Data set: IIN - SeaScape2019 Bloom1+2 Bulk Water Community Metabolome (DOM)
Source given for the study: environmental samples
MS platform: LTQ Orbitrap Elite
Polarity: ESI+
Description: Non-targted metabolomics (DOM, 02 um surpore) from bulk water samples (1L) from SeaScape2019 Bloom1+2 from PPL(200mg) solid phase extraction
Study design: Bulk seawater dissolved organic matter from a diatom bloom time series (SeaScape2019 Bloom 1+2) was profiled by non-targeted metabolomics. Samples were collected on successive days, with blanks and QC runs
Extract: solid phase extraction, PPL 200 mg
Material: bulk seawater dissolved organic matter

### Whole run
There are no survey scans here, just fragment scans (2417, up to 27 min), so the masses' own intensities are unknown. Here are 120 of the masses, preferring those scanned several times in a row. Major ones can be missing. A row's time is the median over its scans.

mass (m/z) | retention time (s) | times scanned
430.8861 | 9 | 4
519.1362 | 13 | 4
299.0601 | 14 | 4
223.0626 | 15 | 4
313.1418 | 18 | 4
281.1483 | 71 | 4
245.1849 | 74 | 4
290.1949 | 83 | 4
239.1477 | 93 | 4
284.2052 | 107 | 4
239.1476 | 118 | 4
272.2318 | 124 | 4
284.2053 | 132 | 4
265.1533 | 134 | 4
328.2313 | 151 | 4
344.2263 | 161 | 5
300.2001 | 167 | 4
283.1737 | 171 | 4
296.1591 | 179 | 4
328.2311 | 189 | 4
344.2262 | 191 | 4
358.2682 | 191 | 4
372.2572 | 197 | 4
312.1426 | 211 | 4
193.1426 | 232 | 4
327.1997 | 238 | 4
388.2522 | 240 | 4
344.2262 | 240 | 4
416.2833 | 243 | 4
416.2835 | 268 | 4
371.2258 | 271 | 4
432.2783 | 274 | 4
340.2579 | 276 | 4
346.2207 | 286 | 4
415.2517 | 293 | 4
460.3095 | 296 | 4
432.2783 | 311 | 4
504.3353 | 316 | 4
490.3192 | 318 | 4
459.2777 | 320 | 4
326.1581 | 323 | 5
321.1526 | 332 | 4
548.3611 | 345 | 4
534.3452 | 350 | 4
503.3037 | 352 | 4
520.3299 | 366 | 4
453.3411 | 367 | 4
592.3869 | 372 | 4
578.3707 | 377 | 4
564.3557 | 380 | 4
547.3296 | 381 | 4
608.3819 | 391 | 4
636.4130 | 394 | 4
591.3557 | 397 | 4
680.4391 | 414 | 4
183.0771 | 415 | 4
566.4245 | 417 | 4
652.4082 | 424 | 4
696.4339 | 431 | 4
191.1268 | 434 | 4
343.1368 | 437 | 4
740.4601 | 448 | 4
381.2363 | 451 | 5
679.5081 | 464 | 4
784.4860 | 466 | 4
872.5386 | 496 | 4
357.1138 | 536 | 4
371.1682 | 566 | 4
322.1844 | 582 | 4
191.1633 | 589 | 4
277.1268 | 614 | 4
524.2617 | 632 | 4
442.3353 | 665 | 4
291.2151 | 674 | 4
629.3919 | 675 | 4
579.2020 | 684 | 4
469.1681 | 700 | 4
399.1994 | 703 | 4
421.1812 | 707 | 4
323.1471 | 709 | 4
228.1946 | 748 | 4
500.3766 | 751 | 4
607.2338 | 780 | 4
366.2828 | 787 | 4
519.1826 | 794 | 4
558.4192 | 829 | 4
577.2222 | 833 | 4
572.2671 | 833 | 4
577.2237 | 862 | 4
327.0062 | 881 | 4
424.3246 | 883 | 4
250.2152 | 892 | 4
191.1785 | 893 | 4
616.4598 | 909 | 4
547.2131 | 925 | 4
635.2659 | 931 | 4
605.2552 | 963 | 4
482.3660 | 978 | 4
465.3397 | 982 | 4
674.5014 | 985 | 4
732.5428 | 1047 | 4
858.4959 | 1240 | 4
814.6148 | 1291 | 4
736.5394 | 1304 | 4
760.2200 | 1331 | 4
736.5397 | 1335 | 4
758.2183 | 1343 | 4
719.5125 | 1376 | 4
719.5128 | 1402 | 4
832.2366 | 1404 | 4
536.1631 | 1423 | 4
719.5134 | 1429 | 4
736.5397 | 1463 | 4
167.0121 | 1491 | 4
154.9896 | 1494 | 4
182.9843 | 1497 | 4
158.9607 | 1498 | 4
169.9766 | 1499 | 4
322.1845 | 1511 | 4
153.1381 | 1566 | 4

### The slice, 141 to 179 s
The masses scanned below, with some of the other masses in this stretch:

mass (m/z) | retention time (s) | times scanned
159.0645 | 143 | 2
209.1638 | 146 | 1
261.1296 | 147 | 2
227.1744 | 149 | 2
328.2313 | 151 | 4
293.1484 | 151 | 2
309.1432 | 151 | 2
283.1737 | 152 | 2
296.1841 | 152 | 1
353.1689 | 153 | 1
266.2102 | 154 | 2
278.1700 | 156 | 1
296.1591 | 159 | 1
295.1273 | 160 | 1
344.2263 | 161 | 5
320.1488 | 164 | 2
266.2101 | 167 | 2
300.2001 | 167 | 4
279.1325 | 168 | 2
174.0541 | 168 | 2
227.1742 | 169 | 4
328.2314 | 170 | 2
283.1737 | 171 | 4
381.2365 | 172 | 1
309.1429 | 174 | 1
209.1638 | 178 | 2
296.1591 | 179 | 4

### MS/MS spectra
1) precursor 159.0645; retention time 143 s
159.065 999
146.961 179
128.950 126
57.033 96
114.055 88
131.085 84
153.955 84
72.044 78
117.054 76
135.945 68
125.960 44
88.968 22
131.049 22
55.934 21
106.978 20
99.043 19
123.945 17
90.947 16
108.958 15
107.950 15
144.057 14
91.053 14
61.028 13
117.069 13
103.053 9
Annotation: C7H11O4+; most likely C7H10O4 as [M+H]+. No structure assigned.

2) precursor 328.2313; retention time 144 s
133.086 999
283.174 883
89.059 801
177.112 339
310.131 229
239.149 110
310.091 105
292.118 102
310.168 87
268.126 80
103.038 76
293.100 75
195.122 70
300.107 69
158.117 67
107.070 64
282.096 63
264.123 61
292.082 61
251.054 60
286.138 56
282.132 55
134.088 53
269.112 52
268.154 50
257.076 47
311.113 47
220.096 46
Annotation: C14H34NO7+; most likely C14H30O7 as [M+NH4]+. No structure assigned.
Annotated peaks:
89.059 C4H9O2+
103.038 C4H7O3+
107.070 C4H11O3+
133.086 C6H13O3+
158.117 C8H16NO2+
177.112 C8H17O4+
195.122 C8H19O5+
239.149 C10H23O6+ loss of C4H11NO
283.174 C12H27O7+ loss of C2H7N

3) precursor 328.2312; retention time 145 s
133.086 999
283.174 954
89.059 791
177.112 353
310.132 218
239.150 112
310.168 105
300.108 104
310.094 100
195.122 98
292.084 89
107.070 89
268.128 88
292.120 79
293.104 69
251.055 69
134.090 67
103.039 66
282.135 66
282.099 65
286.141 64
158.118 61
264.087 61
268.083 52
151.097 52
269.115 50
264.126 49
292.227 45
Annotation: C14H34NO7+; most likely C14H30O7 as [M+NH4]+. No structure assigned. Likely class: Organooxygen compounds.
Annotated peaks:
89.059 C4H9O2+
103.039 C4H7O3+
107.070 C4H11O3+
133.086 C6H13O3+
151.097 C6H15O4+
158.118 C8H16NO2+
177.112 C8H17O4+
195.122 C8H19O5+
283.174 C12H27O7+ loss of C2H7N

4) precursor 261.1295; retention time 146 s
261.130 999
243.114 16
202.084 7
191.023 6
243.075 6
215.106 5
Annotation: Composition C10H22NaO6+; not identified further. This ion alone may not settle the call.

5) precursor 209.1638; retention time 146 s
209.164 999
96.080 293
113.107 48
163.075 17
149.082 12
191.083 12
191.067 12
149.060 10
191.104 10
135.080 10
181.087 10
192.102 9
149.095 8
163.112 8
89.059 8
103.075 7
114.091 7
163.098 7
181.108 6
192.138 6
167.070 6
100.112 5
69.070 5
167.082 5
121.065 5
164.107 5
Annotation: Composition C12H21N2O+; not identified further. This ion alone may not settle the call.
Annotated peaks:
96.080 C6H10N+
113.107 C6H13N2+ loss of C6H8O
209.164 C12H21N2O+ (precursor)

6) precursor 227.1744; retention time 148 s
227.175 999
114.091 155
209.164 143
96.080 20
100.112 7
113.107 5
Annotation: Composition C12H23N2O2+; not identified further.
Annotated peaks:
96.080 C6H10N+
100.112 C6H14N+
114.091 C6H12NO+
209.164 C12H21N2O+ loss of H2O
227.175 C12H23N2O2+ (precursor)

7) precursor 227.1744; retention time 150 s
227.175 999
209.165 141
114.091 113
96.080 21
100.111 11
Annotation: Composition C12H23N2O2+; not identified further.
Annotated peaks:
96.080 C6H10N+
100.111 C6H14N+
114.091 C6H12NO+
209.165 C12H21N2O+ loss of H2O
227.175 C12H23N2O2+ (precursor)

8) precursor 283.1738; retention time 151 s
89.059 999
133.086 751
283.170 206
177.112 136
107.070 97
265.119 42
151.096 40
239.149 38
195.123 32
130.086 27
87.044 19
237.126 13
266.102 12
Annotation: [M+H]+ of Hexaethylene glycol (C12H26O7); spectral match. OCCOCCOCCOCCOCCOCCO. Belongs to Organic oxygen compounds / Organooxygen compounds.
Annotated peaks:
87.044 C4H7O2+
89.059 C4H9O2+ (*CCOCCO)
133.086 C6H13O3+ (*CCOCCOCCO)
151.096 C6H15O4+ (*OCCOCCOCCO)
177.112 C8H17O4+ (*CCOCCOCCOCCO)
239.149 C10H23O6+ loss of C2H4O

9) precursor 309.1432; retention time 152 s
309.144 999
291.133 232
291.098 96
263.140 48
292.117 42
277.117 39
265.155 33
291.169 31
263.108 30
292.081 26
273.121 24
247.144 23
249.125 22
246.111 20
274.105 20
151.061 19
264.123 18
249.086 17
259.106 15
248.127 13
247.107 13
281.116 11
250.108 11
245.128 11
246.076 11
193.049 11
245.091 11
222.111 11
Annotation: Composition C15H21N2O5+; not identified further.
Annotated peaks:
193.049 C10H9O4+
222.111 C12H16NO3+ loss of C3H5NO2
245.091 C13H13N2O3+
245.128 C14H17N2O2+ loss of CH2O2 + H2O
246.076 C13H12NO4+
246.111 C14H16NO3+ loss of CH5NO2
247.107 C13H15N2O3+ loss of C2H6O2
247.144 C14H19N2O2+ loss of CH2O3
248.127 C14H18NO3+ loss of CH3NO2
249.086 C12H13N2O4+ loss of C3H8O
259.106 C14H15N2O3+
264.123 C14H18NO4+ loss of CH3NO
265.155 C14H21N2O3+ loss of CO2
273.121 C15H17N2O3+ loss of 2 H2O
274.105 C15H16NO4+ loss of H2O + NH3
277.117 C14H17N2O4+ loss of CH4O
291.133 C15H19N2O4+ loss of H2O
292.117 C15H18NO5+ loss of NH3
309.144 C15H21N2O5+ (precursor)

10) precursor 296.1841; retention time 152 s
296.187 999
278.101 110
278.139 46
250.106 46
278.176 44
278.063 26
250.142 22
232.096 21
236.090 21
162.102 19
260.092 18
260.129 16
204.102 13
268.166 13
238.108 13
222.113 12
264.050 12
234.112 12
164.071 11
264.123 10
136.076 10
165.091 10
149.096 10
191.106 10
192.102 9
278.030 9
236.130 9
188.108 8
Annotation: Neutral losses: C2H6O to 250.142. Low-mass fragments fit 162.102 C9H12N3+, 136.076 C8H10NO+.

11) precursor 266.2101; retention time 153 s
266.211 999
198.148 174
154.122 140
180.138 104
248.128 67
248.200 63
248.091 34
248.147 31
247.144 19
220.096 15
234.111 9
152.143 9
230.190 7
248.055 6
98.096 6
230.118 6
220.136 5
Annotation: Composition C16H28NO2+; not identified further.
Annotated peaks:
152.143 C10H18N+
154.122 C9H16NO+
180.138 C11H18NO+ loss of C5H10O
198.148 C11H20NO2+ loss of C5H8
248.200 C16H26NO+ loss of H2O
266.211 C16H28NO2+ (precursor)

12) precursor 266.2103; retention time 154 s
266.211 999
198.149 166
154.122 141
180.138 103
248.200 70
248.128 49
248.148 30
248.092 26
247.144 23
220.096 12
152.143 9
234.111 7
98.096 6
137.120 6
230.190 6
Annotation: Composition C16H28NO2+; not identified further.
Annotated peaks:
152.143 C10H18N+
154.122 C9H16NO+
180.138 C11H18NO+ loss of C5H10O
198.149 C11H20NO2+ loss of C5H8
248.200 C16H26NO+ loss of H2O
266.211 C16H28NO2+ (precursor)

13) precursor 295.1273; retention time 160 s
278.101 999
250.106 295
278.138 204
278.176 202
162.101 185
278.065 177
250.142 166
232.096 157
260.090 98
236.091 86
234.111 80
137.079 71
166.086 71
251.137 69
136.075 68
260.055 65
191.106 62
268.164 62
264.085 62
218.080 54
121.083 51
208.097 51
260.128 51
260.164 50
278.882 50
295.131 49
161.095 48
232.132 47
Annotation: Composition C14H19N2O5+; not identified further.
Annotated peaks:
136.075 C8H10NO+
161.095 C11H13O+
166.086 C9H12NO2+
191.106 C12H15O2+
208.097 C11H14NO3+ loss of C3H5NO2
218.080 C12H12NO3+ loss of C2H7NO2
232.096 C13H14NO3+ loss of CH5NO2
234.111 C13H16NO3+ loss of CH3NO2
236.091 C12H14NO4+ loss of C2H5NO
250.106 C13H16NO4+ loss of CH3NO
251.137 C13H19N2O3+ loss of CO2
260.090 C14H14NO4+ loss of H2O + NH3
264.085 C13H14NO5+ loss of CH5N
278.101 C14H16NO5+ loss of NH3
295.131 C14H19N2O5+ (precursor)

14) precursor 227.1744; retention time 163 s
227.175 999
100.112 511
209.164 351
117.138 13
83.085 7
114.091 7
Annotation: Composition C12H23N2O2+; not identified further.
Annotated peaks:
100.112 C6H14N+
209.164 C12H21N2O+ loss of H2O
227.175 C12H23N2O2+ (precursor)

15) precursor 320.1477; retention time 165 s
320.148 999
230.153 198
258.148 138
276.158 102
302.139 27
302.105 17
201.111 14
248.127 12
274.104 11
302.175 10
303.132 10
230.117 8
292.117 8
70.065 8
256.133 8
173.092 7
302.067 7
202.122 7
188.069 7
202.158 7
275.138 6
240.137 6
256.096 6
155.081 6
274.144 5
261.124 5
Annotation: Composition C17H22NO5+; not identified further.
Annotated peaks:
70.065 C4H8N+
201.111 C10H17O4+
230.117 C14H16NO2+ loss of C3H6O3
230.153 C15H20NO+ loss of C2H2O4
248.127 C14H18NO3+ loss of C3H4O2
256.133 C16H18NO2+ loss of CH2O2 + H2O
258.148 C16H20NO2+ loss of CH2O3
276.158 C16H22NO3+ loss of CO2
292.117 C15H18NO5+ loss of C2H4
320.148 C17H22NO5+ (precursor)

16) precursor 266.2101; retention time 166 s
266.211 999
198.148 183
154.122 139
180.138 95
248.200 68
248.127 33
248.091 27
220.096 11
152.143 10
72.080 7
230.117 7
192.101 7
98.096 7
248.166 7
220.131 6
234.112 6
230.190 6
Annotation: Composition C16H28NO2+; not identified further.
Annotated peaks:
72.080 C4H10N+
152.143 C10H18N+
154.122 C9H16NO+
180.138 C11H18NO+ loss of C5H10O
198.148 C11H20NO2+ loss of C5H8
248.200 C16H26NO+ loss of H2O
266.211 C16H28NO2+ (precursor)

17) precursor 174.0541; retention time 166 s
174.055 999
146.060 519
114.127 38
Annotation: C10H8NO2+; most likely C10H7NO2 as [M+H]+. No structure assigned. A better scan would help confirm this.
Chance of each structure for C10H7NO2 [M+H]+:
N-Phenylmaleimide, O=C1C=CC(=O)N1c1ccccc1 (0.15)
5-phenyl-1H-pyrrole-2,3-dione, O=C1C=C(c2ccccc2)NC1=O (0.03)
2-quinolinecarboxylic acid, O=C(O)c1ccc2ccccc2n1 (0.03)
other (0.79)
Annotated peaks:
146.060 C9H8NO+ loss of CO
174.055 C10H8NO2+ (precursor)

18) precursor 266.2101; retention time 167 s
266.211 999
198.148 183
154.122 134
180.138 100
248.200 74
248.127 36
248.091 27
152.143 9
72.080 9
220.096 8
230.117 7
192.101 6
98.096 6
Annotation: Composition C16H28NO2+; not identified further.
Annotated peaks:
72.080 C4H10N+
152.143 C10H18N+
154.122 C9H16NO+
180.138 C11H18NO+ loss of C5H10O
198.148 C11H20NO2+ loss of C5H8
248.200 C16H26NO+ loss of H2O
266.211 C16H28NO2+ (precursor)

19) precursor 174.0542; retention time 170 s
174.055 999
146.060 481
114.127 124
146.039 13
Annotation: C10H8NO2+; most likely C10H7NO2 as [M+H]+. No structure assigned.
Chance of each structure for C10H7NO2 [M+H]+:
N-Phenylmaleimide, O=C1C=CC(=O)N1c1ccccc1 (0.16)
5-phenyl-1H-pyrrole-2,3-dione, O=C1C=C(c2ccccc2)NC1=O (0.04)
2-quinolinecarboxylic acid, O=C(O)c1ccc2ccccc2n1 (0.04)
other (0.76)
Annotated peaks:
146.060 C9H8NO+ loss of CO
174.055 C10H8NO2+ (precursor)

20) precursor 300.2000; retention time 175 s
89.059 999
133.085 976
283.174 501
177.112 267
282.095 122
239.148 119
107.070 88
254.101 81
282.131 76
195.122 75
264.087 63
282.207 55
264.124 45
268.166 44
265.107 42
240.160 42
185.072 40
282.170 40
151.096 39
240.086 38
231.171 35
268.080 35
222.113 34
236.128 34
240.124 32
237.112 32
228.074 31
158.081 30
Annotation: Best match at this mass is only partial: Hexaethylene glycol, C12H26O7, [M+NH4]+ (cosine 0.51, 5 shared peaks). Neutral losses: NH3 to 283.174. Low-mass fragments fit 107.070 C4H11O3+, 89.059 C4H9O2+. Commonly read as 89.059 (polyethylene glycol unit), though other structures fit.

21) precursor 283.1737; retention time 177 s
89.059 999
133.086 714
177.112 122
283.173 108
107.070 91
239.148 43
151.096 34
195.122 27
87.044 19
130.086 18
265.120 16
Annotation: Neutral formula C12H26O7 ([M+H]+); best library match Hexaethylene glycol, SMILES OCCOCCOCCOCCOCCOCCO. Class: Organic oxygen compounds / Organooxygen compounds.
Annotated peaks:
87.044 C4H7O2+
89.059 C4H9O2+ (*CCOCCO)
133.086 C6H13O3+ (*CCOCCOCCO)
151.096 C6H15O4+ (*OCCOCCOCCO)
177.112 C8H17O4+ (*CCOCCOCCOCCO)
195.122 C8H19O5+ (*OCCOCCOCCOCCO)
239.148 C10H23O6+ loss of C2H4O
283.173 C12H27O7+ (precursor)

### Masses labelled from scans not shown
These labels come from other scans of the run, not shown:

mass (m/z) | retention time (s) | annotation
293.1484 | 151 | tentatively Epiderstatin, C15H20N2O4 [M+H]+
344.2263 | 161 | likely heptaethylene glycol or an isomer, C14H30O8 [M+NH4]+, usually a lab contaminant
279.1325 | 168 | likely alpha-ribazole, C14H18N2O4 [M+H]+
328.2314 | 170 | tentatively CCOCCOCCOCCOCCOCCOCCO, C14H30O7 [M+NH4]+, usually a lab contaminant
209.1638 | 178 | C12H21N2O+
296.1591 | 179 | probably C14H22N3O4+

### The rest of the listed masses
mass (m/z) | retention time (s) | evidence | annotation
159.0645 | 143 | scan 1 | probably C7H10O4 [M+H]+
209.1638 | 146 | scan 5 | probably C12H21N2O+
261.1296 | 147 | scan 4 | probably C10H22NaO6+
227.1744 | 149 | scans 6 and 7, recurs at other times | C12H23N2O2+ (perhaps background, or a peak's tail)
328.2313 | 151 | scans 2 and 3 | probably C14H30O7 [M+NH4]+, in a PEG-type series, so probably a contaminant
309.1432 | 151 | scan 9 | C15H21N2O5+
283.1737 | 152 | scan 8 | putatively Hexaethylene glycol, C12H26O7 [M+H]+, usually a lab contaminant
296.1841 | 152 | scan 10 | not assigned
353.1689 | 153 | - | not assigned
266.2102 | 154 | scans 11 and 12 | C16H28NO2+
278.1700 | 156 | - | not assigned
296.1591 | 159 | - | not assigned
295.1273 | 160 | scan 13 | C14H19N2O5+
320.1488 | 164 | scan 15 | C17H22NO5+
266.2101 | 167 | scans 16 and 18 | C16H28NO2+
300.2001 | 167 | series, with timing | probably [M+NH4]+ of the molecule that gives 283.1737 (putatively Hexaethylene glycol), usually a lab contaminant
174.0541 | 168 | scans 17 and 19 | probably C10H7NO2 [M+H]+
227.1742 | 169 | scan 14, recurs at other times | C12H23N2O2+ (perhaps background, or a peak's tail)
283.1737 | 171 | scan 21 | putatively Hexaethylene glycol, C12H26O7 [M+H]+, usually a lab contaminant
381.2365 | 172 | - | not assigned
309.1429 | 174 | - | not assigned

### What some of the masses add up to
- At 171 s, 2 masses probably come from one molecule, putatively Hexaethylene glycol (C12H26O7), usually a lab contaminant: 283.1737 [M+H]+ and 300.2001 [M+NH4]+.